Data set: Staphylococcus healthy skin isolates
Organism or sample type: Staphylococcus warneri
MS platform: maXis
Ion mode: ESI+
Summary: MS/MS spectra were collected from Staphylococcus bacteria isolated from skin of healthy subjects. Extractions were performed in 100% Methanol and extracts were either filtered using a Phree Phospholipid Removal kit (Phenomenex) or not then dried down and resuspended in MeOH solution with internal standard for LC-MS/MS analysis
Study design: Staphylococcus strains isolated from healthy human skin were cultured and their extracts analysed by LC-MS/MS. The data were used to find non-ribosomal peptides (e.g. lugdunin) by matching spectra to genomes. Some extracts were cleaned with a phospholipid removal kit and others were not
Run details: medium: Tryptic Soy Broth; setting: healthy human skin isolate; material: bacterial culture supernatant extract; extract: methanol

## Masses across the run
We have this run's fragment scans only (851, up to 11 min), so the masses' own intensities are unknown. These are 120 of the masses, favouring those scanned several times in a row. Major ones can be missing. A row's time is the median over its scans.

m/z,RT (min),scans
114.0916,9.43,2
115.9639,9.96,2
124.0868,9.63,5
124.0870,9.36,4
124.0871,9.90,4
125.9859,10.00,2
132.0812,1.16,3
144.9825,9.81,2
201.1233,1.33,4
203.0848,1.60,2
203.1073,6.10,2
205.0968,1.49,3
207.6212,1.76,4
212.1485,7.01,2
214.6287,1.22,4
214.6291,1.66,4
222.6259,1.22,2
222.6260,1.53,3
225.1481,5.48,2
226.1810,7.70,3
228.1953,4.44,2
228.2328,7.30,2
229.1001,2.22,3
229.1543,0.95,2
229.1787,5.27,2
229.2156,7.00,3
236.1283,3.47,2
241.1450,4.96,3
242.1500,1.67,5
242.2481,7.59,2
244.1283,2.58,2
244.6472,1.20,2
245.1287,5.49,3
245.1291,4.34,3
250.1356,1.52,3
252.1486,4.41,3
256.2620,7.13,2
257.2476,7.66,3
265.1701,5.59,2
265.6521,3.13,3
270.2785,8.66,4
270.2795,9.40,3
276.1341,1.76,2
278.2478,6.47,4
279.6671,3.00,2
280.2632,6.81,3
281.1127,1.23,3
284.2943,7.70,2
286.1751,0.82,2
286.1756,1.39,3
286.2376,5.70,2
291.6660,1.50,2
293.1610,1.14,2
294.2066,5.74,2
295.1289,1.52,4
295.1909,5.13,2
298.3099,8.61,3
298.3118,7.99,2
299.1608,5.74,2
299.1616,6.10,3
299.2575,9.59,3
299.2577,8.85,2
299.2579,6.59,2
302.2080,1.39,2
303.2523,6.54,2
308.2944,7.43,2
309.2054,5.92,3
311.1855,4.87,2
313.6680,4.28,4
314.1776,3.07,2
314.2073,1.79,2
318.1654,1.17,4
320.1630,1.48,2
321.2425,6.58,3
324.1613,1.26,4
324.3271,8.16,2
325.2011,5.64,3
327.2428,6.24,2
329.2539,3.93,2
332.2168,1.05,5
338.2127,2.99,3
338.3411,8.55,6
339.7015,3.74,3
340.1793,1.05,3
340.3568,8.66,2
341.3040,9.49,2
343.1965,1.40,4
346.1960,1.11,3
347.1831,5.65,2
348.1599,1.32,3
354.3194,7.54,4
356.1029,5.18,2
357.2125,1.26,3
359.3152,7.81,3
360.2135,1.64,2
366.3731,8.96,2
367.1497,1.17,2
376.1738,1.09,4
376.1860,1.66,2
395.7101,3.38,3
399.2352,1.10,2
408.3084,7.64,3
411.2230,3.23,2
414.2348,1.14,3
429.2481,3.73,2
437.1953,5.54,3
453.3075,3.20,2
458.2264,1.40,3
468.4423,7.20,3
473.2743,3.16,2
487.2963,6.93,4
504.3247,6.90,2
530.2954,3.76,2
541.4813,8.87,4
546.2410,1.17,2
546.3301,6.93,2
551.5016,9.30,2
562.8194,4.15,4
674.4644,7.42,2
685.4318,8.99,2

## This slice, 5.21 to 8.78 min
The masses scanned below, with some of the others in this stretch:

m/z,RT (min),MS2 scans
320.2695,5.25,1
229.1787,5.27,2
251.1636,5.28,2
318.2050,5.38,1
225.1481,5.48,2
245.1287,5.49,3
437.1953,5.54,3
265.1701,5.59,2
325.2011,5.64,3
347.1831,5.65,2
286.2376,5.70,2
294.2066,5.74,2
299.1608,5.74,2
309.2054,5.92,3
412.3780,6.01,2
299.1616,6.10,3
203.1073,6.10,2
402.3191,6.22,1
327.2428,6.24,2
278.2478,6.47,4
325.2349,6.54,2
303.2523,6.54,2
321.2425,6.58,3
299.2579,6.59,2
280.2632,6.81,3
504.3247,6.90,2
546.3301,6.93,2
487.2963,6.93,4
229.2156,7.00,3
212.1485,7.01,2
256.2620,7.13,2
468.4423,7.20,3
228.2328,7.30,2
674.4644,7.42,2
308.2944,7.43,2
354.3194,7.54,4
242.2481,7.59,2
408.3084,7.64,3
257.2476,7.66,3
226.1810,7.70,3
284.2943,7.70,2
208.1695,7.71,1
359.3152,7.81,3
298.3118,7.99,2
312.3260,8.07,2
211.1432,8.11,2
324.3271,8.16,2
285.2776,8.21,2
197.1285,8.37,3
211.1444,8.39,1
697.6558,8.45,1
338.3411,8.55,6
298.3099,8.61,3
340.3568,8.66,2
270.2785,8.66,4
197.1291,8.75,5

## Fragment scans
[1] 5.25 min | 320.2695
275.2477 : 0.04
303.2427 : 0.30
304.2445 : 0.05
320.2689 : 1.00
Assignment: Ion C19H34N3O+, likely [M+H]+ of C19H33N3O; structure open.
Peaks:
  275.2477 C18H31N2+ (loss of CH3NO)
  303.2427 C19H31N2O+ (loss of NH3)
  320.2689 C19H34N3O+ precursor
Chance of each structure for C19H33N3O [M+H]+:
  0.23 CC(C)CC(CCN(C(C)C)C(C)C)(C(N)=O)c1ccccn1
  0.06 3-tetradecylpyrazine-2-carboxamide, CCCCCCCCCCCCCCc1nccnc1C(N)=O
  0.71 other

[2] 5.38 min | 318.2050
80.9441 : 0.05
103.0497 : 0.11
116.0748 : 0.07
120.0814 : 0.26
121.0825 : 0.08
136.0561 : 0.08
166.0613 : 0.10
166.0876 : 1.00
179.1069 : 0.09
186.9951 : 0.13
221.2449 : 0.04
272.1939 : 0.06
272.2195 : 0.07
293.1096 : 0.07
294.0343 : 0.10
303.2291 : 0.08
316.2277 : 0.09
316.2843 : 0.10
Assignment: Composition C19H28NO3+; not identified further. Likely class: Carboxylic acids and derivatives.
Peaks:
  120.0814 C8H10N+
  166.0876 C9H12NO2+
  179.1069 C11H15O2+

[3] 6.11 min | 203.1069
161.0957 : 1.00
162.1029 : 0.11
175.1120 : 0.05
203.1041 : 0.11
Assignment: Composition C13H15O2+; not identified further.
Peaks:
  161.0957 C11H13O+ (loss of C2H2O)
  175.1120 C12H15O+ (loss of CO)
  203.1041 C13H15O2+ precursor

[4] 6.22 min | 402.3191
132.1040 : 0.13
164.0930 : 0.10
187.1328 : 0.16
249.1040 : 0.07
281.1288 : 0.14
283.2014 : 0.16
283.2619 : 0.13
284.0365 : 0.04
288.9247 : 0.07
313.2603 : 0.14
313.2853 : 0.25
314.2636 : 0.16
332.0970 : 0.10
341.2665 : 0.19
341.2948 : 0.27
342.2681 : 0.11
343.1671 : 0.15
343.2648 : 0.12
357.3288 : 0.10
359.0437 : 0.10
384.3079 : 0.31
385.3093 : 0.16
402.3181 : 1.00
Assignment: Neutral losses: H2O to 384.3079.

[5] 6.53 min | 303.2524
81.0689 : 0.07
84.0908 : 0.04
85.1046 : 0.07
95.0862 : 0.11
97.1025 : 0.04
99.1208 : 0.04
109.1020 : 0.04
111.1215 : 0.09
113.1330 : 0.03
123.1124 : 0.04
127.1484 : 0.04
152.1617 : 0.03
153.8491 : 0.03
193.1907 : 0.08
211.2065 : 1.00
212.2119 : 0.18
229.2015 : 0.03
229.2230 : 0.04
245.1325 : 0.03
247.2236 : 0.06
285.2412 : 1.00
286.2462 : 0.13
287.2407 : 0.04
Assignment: Level 3: C17H34O4 | [M+H]+ | MG 14:0 or isomer. The spectrum gives chain length, not branching or attachment site.
Peaks:
  81.0689 C6H9+
  95.0862 C7H11+
  97.1025 C7H13+
  109.1020 C8H13+
  113.1330 C8H17+
  211.2065 C14H27O+ (loss of C3H8O3)
  247.2236 C14H31O3+ (loss of C3H4O)
  285.2412 C17H33O3+ (loss of H2O)

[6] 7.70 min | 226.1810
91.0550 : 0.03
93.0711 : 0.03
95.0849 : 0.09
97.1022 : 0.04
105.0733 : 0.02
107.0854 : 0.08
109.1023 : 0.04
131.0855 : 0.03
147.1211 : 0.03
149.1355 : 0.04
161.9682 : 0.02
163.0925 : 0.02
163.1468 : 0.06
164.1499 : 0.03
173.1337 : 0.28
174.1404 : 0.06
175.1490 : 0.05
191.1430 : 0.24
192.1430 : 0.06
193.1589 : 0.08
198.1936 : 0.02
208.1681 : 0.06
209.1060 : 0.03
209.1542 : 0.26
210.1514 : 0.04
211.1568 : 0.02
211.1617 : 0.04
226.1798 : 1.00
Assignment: Ion formula probably C13H24NO2+.
Peaks:
  91.0550 C7H7+
  93.0711 C7H9+
  95.0849 C7H11+
  97.1022 C7H13+
  107.0854 C8H11+
  109.1023 C8H13+
  131.0855 C10H11+
  163.1468 C12H19+ (loss of CH5NO2)
  173.1337 C13H17+ (loss of 2 H2O + NH3)
  191.1430 C13H19O+ (loss of H2O + NH3)
  208.1681 C13H22NO+ (loss of H2O)
  209.1542 C13H21O2+ (loss of NH3)
  226.1798 C13H24NO2+ precursor

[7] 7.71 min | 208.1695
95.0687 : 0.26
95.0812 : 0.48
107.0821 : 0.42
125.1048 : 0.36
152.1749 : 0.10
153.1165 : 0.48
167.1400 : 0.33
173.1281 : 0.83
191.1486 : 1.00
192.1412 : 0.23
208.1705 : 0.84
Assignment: Ion formula probably C13H22NO+. Another ion of the same compound would help confirm this. Some main peaks are unassigned, so the spectrum may be mixed.

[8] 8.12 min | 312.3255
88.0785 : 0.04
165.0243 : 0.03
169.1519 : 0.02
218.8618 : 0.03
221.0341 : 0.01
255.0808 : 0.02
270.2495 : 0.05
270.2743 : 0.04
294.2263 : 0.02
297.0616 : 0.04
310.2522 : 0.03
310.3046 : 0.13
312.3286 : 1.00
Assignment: Ion formula probably C20H42NO+. This scan alone may not settle the call.

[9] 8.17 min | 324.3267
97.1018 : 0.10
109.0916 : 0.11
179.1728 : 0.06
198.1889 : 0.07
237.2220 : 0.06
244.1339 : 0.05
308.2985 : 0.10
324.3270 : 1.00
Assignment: Ion formula probably C21H42NO+. This scan alone may not settle the call.

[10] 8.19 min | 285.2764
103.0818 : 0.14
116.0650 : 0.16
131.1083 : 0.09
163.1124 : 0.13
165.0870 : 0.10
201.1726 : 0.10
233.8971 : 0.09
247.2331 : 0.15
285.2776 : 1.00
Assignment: Composition C18H37O2+; not identified further. This scan alone may not settle the call.

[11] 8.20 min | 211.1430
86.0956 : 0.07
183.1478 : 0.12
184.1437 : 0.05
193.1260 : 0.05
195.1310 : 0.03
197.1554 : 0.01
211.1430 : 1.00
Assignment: Ion C11H19N2O2+, likely [M+H]+ of C11H18N2O2; structure open. Likely class: Carboxylic acids and derivatives.
Peaks:
  86.0956 C5H12N+
  183.1478 C10H19N2O+ (loss of CO)
  211.1430 C11H19N2O2+ precursor
Chance of each structure for C11H18N2O2 [M+H]+:
  0.34 Cyclo(proline-leucine), CC(C)CC1NC(=O)C2CCCN2C1=O
  0.66 other

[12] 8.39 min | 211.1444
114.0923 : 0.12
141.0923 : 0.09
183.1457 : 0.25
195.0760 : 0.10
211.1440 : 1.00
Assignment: Ion formula probably C11H19N2O2+.

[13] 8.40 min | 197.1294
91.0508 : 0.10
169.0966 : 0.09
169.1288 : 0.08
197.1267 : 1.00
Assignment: Ion C10H17N2O2+, likely [M+H]+ of C10H16N2O2; structure open. This scan alone may not settle the call.
Peaks:
  91.0508 C2H7N2O2+
  169.0966 C8H13N2O2+ (loss of C2H4)
  197.1267 C10H17N2O2+ precursor

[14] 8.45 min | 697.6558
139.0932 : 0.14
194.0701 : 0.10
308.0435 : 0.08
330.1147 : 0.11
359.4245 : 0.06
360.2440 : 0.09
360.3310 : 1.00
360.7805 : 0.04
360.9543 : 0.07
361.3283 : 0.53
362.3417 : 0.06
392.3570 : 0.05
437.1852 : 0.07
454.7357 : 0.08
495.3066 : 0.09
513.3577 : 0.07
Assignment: Ion formula probably C44H86N2NaO2+. This scan alone may not settle the call. Some main peaks are unassigned, so the spectrum may be mixed.

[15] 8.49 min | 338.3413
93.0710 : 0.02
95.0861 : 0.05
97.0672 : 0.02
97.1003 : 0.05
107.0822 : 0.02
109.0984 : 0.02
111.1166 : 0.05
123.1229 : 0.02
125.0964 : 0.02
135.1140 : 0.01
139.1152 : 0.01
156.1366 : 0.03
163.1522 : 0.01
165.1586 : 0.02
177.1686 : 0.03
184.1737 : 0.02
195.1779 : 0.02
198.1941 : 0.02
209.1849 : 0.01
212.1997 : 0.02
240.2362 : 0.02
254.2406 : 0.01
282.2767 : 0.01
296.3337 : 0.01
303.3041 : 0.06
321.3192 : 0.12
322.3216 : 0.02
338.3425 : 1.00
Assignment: Composition C22H44NO+; not identified further.

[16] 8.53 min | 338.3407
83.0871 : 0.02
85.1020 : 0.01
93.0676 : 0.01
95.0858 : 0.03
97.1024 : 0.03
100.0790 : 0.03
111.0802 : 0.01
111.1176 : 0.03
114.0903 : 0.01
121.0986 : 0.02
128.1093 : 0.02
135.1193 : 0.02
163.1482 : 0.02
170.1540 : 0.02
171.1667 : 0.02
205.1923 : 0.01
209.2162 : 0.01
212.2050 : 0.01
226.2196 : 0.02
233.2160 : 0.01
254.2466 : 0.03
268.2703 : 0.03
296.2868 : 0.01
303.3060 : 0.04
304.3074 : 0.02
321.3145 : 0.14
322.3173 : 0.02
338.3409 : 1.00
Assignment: Probably FA 22:1 amide, C22H43NO, as [M+H]+.
Peaks:
  83.0871 C6H11+
  85.1020 C6H13+
  95.0858 C7H11+
  97.1024 C7H13+
  111.0802 C7H11O+
  111.1176 C8H15+
  114.0903 C6H12NO+
  163.1482 C12H19+
  170.1540 C10H20NO+
  254.2466 C16H32NO+ (loss of C6H12)
  303.3060 C22H39+ (loss of H2O + NH3)
  321.3145 C22H41O+ (loss of NH3)
  338.3409 C22H44NO+ precursor

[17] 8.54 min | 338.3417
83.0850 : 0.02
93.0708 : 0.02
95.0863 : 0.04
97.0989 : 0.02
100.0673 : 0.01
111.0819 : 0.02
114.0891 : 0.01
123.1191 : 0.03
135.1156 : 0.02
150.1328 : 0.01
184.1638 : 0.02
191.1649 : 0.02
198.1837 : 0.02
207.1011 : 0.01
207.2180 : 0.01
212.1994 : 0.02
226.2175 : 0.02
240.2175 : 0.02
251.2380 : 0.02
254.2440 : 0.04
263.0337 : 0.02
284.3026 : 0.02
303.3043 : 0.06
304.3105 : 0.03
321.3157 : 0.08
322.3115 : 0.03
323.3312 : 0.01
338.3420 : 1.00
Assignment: Probably FA 22:1 amide, C22H43NO, as [M+H]+.

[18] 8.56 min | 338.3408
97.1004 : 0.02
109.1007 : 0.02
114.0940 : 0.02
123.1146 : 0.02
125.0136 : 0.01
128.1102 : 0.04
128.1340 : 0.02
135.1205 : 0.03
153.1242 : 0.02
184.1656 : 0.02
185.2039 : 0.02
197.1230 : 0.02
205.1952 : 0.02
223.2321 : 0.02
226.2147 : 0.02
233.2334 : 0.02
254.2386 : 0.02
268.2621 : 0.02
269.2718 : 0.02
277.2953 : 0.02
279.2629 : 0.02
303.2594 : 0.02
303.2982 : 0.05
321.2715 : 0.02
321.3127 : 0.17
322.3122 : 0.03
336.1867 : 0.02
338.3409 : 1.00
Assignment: Probably FA 22:1 amide, C22H43NO, as [M+H]+.

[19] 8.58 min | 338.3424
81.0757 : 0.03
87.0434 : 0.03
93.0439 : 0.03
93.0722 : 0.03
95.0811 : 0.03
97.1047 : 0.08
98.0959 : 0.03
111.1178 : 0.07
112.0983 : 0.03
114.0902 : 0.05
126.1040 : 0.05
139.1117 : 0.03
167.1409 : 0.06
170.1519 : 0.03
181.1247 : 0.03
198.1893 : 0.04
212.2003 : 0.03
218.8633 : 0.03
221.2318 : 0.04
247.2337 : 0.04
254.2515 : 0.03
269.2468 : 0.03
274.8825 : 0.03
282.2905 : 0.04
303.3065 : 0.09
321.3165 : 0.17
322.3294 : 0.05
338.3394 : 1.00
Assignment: A weak lead: FA 22:1 amide, C22H43NO, [M+H]+.

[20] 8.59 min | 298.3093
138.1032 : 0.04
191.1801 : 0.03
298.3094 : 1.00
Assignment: Composition C19H40NO+; not identified further. This scan alone may not settle the call.

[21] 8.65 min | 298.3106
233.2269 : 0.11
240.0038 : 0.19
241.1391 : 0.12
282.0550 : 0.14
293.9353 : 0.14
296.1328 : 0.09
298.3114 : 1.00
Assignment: Ion formula probably C19H40NO+.

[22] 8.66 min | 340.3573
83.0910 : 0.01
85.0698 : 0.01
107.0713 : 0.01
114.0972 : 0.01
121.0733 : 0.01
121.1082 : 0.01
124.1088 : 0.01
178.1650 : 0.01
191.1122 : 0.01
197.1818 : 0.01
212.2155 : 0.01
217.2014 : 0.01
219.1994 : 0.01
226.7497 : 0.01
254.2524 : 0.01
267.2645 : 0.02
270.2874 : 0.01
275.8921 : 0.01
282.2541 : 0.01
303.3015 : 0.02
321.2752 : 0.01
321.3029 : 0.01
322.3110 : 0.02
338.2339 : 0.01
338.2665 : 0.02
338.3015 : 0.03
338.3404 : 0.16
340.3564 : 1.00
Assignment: Ion formula probably C22H46NO+. This scan alone may not settle the call.

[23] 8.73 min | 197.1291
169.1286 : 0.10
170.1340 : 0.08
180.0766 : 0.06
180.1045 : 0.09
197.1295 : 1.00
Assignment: Ion formula probably C10H17N2O2+. This scan alone may not settle the call.

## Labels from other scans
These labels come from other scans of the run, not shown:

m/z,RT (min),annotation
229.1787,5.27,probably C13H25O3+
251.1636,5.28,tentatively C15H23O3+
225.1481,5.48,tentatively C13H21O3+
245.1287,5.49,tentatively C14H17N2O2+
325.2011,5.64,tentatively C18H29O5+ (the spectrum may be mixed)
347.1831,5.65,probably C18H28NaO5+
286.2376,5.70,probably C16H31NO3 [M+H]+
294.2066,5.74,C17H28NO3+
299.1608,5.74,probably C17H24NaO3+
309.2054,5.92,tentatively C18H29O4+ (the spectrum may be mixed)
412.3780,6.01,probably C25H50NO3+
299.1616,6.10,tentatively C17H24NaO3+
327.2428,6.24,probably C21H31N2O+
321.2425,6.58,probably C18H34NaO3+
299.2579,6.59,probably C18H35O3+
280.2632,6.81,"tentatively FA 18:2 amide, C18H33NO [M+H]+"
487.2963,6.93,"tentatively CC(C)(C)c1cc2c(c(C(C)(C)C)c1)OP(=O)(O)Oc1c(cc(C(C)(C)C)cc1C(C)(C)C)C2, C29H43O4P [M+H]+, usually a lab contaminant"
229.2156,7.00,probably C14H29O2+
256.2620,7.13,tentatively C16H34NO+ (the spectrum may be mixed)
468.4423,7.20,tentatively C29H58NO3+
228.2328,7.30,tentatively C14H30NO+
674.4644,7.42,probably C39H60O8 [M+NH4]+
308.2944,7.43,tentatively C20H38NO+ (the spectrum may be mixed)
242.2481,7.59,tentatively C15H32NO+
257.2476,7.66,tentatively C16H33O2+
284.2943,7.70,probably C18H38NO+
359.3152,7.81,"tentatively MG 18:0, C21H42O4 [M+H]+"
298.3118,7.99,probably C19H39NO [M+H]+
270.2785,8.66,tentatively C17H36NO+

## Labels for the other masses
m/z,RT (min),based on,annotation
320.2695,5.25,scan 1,probably C19H33N3O [M+H]+
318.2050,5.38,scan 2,C19H28NO3+
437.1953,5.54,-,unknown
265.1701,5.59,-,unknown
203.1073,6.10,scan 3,C13H15O2+
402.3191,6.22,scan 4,unknown
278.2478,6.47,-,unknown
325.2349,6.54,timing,probably [M+Na]+ of the molecule that gives 303.2523 (tentatively MG 14:0 or an isomer)
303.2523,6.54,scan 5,"tentatively MG 14:0 or an isomer, C17H34O4 [M+H]+"
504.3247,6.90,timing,"probably [M+NH4]+ of the molecule that gives 487.2963 (C29H43O4P), usually a lab contaminant"
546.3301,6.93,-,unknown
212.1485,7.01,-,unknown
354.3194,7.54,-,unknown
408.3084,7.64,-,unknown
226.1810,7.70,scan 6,tentatively C13H24NO2+
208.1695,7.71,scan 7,tentatively C13H22NO+ (the spectrum may be mixed)
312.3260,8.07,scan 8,tentatively C20H42NO+
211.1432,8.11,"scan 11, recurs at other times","probably C11H18N2O2 [M+H]+ (perhaps background, or a peak's tail)"
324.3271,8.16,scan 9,tentatively C21H42NO+
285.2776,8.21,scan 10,probably C18H37O2+
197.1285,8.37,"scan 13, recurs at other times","probably C10H16N2O2 [M+H]+ (perhaps background, or a peak's tail)"
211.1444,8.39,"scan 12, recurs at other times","tentatively C11H19N2O2+ (perhaps background, or a peak's tail)"
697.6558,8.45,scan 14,tentatively C44H86N2NaO2+ (the spectrum may be mixed)
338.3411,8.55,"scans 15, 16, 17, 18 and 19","likely FA 22:1 amide, C22H43NO [M+H]+, usually a lab contaminant"
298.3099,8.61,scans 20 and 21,probably C19H40NO+
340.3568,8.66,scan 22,tentatively C22H46NO+
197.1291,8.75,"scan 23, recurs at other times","tentatively C10H17N2O2+ (perhaps background, or a peak's tail)"

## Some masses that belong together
- At 6.54 min, 2 masses probably come from one molecule, tentatively MG 14:0 or an isomer (C17H34O4): 303.2523 [M+H]+ and 325.2349 [M+Na]+.
- At 6.93 min, 2 masses probably come from one molecule, tentatively CC(C)(C)c1cc2c(c(C(C)(C)C)c1)OP(=O)(O)Oc1c(cc(C(C)(C)C)cc1C(C)(C)C)C2 (C29H43O4P), usually a lab contaminant: 487.2963 [M+H]+ and 504.3247 [M+NH4]+.